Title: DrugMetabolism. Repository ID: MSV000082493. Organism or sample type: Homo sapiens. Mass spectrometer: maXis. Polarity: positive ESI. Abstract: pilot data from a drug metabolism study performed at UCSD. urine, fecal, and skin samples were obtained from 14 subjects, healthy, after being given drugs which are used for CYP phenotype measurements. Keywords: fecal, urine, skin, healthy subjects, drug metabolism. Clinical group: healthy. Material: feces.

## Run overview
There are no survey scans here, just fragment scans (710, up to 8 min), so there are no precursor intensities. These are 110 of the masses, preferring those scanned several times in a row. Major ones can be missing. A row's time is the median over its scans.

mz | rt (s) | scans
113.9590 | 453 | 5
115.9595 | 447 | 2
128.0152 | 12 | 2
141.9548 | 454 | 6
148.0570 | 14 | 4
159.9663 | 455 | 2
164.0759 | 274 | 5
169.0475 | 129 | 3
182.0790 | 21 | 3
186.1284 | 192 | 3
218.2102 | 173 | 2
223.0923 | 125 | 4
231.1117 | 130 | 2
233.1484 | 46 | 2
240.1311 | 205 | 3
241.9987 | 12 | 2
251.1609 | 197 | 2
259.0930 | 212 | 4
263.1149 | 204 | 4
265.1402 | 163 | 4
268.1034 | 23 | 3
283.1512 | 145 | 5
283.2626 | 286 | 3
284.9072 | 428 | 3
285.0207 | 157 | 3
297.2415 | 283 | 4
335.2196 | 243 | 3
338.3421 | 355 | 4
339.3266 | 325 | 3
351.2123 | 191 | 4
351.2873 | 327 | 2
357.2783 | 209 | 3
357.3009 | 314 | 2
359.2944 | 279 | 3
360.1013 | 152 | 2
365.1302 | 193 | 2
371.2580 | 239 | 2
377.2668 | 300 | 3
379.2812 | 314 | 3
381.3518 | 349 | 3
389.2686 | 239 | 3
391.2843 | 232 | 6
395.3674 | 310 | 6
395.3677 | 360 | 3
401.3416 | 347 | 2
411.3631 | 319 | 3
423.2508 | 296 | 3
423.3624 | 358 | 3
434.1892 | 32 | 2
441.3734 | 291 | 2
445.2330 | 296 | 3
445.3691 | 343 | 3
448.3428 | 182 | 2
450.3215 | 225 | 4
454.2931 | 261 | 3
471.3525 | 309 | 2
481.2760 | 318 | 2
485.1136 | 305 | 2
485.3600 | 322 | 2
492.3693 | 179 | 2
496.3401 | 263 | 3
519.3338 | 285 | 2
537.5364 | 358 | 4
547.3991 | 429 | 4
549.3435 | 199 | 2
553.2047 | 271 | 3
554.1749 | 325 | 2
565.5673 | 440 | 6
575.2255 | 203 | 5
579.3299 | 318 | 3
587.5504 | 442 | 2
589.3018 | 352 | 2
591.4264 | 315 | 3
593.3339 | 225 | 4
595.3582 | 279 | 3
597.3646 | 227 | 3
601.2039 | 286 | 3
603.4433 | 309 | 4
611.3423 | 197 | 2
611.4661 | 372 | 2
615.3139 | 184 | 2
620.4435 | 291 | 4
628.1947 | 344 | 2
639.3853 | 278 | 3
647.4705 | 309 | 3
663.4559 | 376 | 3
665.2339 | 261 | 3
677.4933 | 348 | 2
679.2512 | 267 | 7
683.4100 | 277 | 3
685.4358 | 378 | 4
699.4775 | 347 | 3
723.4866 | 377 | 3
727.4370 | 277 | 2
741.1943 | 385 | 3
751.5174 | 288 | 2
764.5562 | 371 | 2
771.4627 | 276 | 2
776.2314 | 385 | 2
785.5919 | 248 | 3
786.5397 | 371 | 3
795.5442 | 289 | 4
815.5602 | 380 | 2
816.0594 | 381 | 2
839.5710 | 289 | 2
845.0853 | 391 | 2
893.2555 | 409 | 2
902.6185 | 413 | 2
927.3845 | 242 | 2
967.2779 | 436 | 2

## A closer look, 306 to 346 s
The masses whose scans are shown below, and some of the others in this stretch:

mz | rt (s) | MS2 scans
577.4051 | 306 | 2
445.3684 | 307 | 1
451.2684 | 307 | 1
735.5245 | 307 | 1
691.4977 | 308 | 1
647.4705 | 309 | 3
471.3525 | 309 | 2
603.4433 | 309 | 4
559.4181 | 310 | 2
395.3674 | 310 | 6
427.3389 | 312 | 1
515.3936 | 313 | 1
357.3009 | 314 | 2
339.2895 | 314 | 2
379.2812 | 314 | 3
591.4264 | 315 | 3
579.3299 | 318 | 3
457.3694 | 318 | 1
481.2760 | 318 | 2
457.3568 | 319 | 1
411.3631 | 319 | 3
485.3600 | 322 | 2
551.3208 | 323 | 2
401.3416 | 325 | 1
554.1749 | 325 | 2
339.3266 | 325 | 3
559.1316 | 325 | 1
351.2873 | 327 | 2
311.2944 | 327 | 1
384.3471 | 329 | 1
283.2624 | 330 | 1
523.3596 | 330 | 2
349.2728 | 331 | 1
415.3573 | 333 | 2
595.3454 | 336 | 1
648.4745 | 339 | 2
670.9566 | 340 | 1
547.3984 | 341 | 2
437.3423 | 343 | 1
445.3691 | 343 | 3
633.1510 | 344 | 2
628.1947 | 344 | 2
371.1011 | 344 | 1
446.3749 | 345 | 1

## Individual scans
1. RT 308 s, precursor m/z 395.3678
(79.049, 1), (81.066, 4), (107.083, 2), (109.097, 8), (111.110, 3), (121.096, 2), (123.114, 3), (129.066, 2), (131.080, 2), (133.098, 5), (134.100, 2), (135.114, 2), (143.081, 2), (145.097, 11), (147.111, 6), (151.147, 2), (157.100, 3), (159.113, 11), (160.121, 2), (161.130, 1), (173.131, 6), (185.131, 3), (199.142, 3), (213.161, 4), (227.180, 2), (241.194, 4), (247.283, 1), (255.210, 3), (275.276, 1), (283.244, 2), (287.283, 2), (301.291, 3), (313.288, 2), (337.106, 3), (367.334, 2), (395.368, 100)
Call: Best ion formula, uncertain: C29H47+. This scan alone may not settle the call.

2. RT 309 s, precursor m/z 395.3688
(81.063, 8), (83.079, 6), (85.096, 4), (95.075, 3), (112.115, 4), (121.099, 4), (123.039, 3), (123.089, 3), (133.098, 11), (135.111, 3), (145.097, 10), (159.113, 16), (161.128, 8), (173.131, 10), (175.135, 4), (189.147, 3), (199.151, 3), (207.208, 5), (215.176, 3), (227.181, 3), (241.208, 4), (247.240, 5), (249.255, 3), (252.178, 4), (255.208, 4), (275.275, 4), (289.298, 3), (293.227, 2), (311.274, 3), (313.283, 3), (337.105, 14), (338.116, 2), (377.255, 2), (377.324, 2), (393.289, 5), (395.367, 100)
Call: Best ion formula, uncertain: C29H47+. This scan alone may not settle the call.

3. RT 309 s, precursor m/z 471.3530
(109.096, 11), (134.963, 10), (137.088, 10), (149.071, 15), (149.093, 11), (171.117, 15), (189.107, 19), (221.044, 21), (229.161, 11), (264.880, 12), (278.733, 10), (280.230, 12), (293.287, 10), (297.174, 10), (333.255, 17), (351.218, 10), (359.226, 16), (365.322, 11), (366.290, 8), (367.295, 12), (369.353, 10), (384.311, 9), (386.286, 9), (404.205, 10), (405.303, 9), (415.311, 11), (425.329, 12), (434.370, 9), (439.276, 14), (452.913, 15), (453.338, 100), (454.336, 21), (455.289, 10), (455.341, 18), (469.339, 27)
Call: Precursor loses H2O to 453.338. Low-mass fragments fit 171.117 C13H15+.

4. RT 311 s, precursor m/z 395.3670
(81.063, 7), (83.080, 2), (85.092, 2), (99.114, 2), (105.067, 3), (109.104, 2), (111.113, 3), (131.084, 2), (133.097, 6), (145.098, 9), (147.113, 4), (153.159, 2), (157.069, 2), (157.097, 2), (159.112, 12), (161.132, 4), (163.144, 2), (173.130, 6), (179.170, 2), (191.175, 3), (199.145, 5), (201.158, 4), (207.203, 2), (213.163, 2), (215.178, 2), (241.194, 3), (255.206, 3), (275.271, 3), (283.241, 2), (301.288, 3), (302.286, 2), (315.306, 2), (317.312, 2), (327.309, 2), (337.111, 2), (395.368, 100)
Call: Best ion formula, uncertain: C29H47+.

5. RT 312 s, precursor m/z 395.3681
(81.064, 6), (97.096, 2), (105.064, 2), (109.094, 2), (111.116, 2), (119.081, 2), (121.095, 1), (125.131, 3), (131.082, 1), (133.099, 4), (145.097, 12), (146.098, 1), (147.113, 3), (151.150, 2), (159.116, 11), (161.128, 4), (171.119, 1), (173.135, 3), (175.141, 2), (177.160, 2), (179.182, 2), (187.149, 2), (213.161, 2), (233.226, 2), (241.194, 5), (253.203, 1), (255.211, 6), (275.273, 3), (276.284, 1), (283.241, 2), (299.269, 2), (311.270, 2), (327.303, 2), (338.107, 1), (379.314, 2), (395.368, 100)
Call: Best ion formula, uncertain: C29H47+.

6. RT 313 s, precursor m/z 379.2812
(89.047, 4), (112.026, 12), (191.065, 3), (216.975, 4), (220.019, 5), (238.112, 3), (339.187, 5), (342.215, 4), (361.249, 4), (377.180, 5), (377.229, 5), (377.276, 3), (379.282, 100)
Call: Best ion formula, uncertain: C23H39O4+. This scan alone may not settle the call.

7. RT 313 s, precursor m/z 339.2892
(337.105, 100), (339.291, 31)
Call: Best ion formula, uncertain: C21H39O3+. Another ion of the same compound would help confirm this. Some main peaks are unassigned, so the spectrum may be mixed.

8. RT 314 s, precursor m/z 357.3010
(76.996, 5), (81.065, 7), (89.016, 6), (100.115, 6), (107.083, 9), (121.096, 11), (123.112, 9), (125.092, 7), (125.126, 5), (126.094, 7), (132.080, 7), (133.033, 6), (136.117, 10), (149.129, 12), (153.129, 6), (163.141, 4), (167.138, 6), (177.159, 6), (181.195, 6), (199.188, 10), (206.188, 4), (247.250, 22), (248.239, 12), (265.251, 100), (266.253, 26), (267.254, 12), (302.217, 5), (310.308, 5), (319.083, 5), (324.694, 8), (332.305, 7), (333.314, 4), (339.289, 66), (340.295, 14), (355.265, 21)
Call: Ion C21H41O4+, likely [M+H]+ of C21H40O4; structure open. (p = 0.80).
Assigned peaks: 181.195 C13H25+ loss of C8H16O4; 265.251 C18H33O+ loss of C3H8O3; 339.289 C21H39O3+ loss of H2O

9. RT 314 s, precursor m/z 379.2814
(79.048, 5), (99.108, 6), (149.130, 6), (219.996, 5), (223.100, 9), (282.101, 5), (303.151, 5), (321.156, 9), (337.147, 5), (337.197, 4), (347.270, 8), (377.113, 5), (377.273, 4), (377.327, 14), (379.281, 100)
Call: Elutes with scan 8, and the two masses fit one molecule, C21H40O4, as [M+H]+ there and [M+Na]+ here. Going by this scan only: Best ion formula, uncertain: C23H39O4+. This scan alone may not settle the call.

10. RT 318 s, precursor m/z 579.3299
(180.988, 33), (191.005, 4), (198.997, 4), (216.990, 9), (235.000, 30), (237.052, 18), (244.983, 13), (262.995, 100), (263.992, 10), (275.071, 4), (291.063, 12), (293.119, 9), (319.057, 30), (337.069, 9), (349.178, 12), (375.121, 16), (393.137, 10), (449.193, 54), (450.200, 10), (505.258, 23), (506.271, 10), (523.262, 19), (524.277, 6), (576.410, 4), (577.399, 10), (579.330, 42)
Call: Best ion formula, uncertain: C28H52O10P+. (p = 0.67).
Assigned peaks: 180.988 C4H6O6P+; 216.990 C7H6O6P+; 244.983 C8H6O7P+; 337.069 C12H18O9P+; 349.178 C16H30O6P+; 449.193 C20H34O9P+ loss of C8H18O; 505.258 C24H42O9P+ loss of C4H10O; 523.262 C24H44O10P+ loss of C4H8; 579.330 C28H52O10P+ (precursor)

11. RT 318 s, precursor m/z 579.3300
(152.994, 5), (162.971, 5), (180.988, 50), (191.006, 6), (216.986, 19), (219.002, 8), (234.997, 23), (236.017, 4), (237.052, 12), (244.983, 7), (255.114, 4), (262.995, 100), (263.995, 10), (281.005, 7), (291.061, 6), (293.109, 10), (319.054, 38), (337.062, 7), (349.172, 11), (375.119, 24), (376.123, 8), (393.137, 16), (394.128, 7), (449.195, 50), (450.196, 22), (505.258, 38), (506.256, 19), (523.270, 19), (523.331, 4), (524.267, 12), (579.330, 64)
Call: Best ion formula, uncertain: C28H52O10P+. (p = 0.67).
Assigned peaks: 152.994 C3H6O5P+; 180.988 C4H6O6P+; 216.986 C7H6O6P+; 234.997 C7H8O7P+; 244.983 C8H6O7P+; 291.061 C11H16O7P+; 449.195 C20H34O9P+ loss of C8H18O; 505.258 C24H42O9P+ loss of C4H10O; 523.270 C24H44O10P+ loss of C4H8

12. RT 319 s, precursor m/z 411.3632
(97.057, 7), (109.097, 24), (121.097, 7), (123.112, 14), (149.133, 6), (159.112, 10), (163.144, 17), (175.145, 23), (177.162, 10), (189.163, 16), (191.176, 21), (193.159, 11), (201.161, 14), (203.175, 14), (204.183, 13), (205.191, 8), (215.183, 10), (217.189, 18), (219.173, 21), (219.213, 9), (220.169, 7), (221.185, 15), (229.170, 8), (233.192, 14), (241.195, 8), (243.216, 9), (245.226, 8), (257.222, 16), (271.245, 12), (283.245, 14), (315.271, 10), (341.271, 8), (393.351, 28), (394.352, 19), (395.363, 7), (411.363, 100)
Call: Best ion formula, uncertain: C29H47O+.

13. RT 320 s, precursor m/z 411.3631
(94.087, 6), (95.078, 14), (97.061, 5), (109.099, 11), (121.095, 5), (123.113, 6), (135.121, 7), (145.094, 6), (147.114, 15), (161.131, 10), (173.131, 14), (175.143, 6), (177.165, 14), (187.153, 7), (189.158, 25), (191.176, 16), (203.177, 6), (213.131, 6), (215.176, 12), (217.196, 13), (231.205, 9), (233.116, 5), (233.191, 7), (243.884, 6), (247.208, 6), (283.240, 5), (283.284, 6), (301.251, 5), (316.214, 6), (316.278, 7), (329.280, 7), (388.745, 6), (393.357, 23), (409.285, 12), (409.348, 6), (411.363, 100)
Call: Best ion formula, uncertain: C29H47O+.

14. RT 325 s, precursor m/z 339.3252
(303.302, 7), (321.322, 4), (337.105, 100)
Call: The ion is C22H43O2+. This scan alone may not settle the call. Some main peaks are unassigned, so the spectrum may be mixed.

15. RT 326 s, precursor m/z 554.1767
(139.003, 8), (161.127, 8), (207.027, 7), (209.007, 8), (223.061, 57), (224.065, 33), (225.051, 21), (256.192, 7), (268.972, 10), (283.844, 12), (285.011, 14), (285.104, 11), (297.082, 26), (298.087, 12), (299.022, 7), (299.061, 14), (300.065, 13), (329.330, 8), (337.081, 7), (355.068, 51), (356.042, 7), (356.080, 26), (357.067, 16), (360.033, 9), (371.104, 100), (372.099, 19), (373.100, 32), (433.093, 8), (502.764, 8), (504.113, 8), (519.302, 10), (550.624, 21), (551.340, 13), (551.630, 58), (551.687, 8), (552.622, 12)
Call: Reads as siloxane background ion. (p = 0.95)

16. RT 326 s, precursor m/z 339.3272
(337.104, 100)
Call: The ion is C22H43O2+. This scan alone may not settle the call. Some main peaks are unassigned, so the spectrum may be mixed.

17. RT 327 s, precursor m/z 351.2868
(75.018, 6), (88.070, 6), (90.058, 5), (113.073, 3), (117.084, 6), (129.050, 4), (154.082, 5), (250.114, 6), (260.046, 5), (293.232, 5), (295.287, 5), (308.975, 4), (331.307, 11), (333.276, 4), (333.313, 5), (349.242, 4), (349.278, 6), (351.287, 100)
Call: The ion is C20H40NaO3+. Another ion of the same compound would help confirm this.

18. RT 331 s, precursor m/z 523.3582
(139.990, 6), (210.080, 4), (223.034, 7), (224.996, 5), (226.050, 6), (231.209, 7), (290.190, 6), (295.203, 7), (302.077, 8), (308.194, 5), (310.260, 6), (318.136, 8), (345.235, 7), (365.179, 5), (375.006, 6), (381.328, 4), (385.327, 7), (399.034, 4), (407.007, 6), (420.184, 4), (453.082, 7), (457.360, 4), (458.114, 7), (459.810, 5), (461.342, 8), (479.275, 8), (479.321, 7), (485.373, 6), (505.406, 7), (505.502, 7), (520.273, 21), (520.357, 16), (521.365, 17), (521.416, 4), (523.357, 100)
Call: Best ion formula, uncertain: C28H52NaO7+. This scan alone may not settle the call.

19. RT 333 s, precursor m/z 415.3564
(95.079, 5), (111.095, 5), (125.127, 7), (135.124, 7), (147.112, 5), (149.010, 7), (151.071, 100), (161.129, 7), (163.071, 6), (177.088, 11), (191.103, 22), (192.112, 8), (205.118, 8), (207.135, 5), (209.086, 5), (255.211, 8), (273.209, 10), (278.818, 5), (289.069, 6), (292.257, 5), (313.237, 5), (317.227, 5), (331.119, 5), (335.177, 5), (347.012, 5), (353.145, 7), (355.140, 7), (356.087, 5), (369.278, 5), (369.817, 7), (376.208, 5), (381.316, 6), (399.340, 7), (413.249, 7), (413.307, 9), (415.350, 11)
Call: Best ion formula, uncertain: C28H47O2+. Some main peaks are unassigned, so the spectrum may be mixed.

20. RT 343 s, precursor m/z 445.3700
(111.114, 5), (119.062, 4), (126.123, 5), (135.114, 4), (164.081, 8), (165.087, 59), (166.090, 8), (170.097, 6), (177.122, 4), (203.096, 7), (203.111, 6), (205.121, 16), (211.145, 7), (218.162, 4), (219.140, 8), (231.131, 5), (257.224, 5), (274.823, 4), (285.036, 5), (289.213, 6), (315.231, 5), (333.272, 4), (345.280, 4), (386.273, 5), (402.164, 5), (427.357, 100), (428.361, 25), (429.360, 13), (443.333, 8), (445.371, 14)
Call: Best ion formula, uncertain: C29H49O3+. This scan alone may not settle the call. (p = 0.90).
Assigned peaks: 205.121 C13H17O2+; 211.145 C16H19+; 257.224 C19H29+ loss of C10H20O3; 289.213 C19H29O2+ loss of C10H20O; 315.231 C21H31O2+ loss of C8H18O; 345.280 C23H37O2+ loss of C6H12O; 427.357 C29H47O2+ loss of H2O; 445.371 C29H49O3+ (precursor)

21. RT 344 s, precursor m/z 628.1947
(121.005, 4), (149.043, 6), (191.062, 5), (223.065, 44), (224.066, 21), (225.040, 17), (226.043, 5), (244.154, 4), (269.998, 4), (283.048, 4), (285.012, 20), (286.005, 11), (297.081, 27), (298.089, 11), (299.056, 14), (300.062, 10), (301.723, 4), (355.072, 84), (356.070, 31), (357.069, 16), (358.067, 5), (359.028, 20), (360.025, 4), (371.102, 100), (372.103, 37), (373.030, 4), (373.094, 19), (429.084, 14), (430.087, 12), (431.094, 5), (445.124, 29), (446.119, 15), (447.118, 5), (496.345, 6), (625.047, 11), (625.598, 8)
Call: Reads as siloxane background ion. (p = 0.95)

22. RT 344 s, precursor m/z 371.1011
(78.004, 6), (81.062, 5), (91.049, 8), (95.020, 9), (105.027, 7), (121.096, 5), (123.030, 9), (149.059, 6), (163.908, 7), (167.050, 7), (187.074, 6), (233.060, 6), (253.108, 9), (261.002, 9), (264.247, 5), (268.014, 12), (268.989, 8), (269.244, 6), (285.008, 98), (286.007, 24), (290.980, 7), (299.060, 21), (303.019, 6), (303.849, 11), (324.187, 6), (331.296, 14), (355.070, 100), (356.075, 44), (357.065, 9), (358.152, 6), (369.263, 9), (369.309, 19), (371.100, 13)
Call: Reads as siloxane background ion. (p = 0.67)

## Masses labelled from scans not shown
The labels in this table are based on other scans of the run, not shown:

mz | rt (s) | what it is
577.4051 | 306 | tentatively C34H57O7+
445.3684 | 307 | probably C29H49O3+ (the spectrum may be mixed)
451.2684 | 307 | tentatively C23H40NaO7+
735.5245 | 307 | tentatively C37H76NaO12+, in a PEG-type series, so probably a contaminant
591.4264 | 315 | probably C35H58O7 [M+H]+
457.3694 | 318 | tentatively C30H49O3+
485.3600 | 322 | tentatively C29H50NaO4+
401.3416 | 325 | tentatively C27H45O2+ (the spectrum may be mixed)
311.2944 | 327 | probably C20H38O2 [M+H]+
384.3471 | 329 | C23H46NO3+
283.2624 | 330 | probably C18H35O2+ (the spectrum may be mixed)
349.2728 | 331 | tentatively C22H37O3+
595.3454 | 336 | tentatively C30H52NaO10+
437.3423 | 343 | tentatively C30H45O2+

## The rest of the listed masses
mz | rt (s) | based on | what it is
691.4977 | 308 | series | probably an ethoxylated polymer, in a series 44.026 Da apart in neutral mass
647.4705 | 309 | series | probably an ethoxylated polymer, in a series 44.026 Da apart in neutral mass
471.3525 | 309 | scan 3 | not assigned
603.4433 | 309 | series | probably an ethoxylated polymer, in a series 44.026 Da apart in neutral mass
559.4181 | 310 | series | probably an ethoxylated polymer, in a series 44.026 Da apart in neutral mass
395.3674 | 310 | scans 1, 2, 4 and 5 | tentatively C29H47+
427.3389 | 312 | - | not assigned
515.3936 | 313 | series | probably an ethoxylated polymer, in a series 44.026 Da apart in neutral mass
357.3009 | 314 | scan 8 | probably C21H40O4 [M+H]+
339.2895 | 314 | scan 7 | tentatively C21H39O3+ (the spectrum may be mixed)
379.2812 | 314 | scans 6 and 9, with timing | tentatively C23H39O4+, though it may just be [M+Na]+ of the molecule that gives 357.3009 (C21H40O4)
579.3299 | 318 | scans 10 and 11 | tentatively C28H52O10P+
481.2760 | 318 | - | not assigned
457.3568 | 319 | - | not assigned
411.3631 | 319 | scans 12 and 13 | tentatively C29H47O+
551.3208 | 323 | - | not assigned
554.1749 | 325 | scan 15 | probably a siloxane background ion
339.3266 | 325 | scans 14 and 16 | probably C22H43O2+ (the spectrum may be mixed)
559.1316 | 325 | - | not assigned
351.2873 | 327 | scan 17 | probably C20H40NaO3+
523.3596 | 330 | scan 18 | tentatively C28H52NaO7+
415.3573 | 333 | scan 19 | tentatively C28H47O2+ (the spectrum may be mixed)
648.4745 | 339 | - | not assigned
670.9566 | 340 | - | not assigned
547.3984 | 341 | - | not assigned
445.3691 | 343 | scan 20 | tentatively C29H49O3+
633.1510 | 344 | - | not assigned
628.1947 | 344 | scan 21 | probably a siloxane background ion
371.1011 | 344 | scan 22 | probably a siloxane background ion
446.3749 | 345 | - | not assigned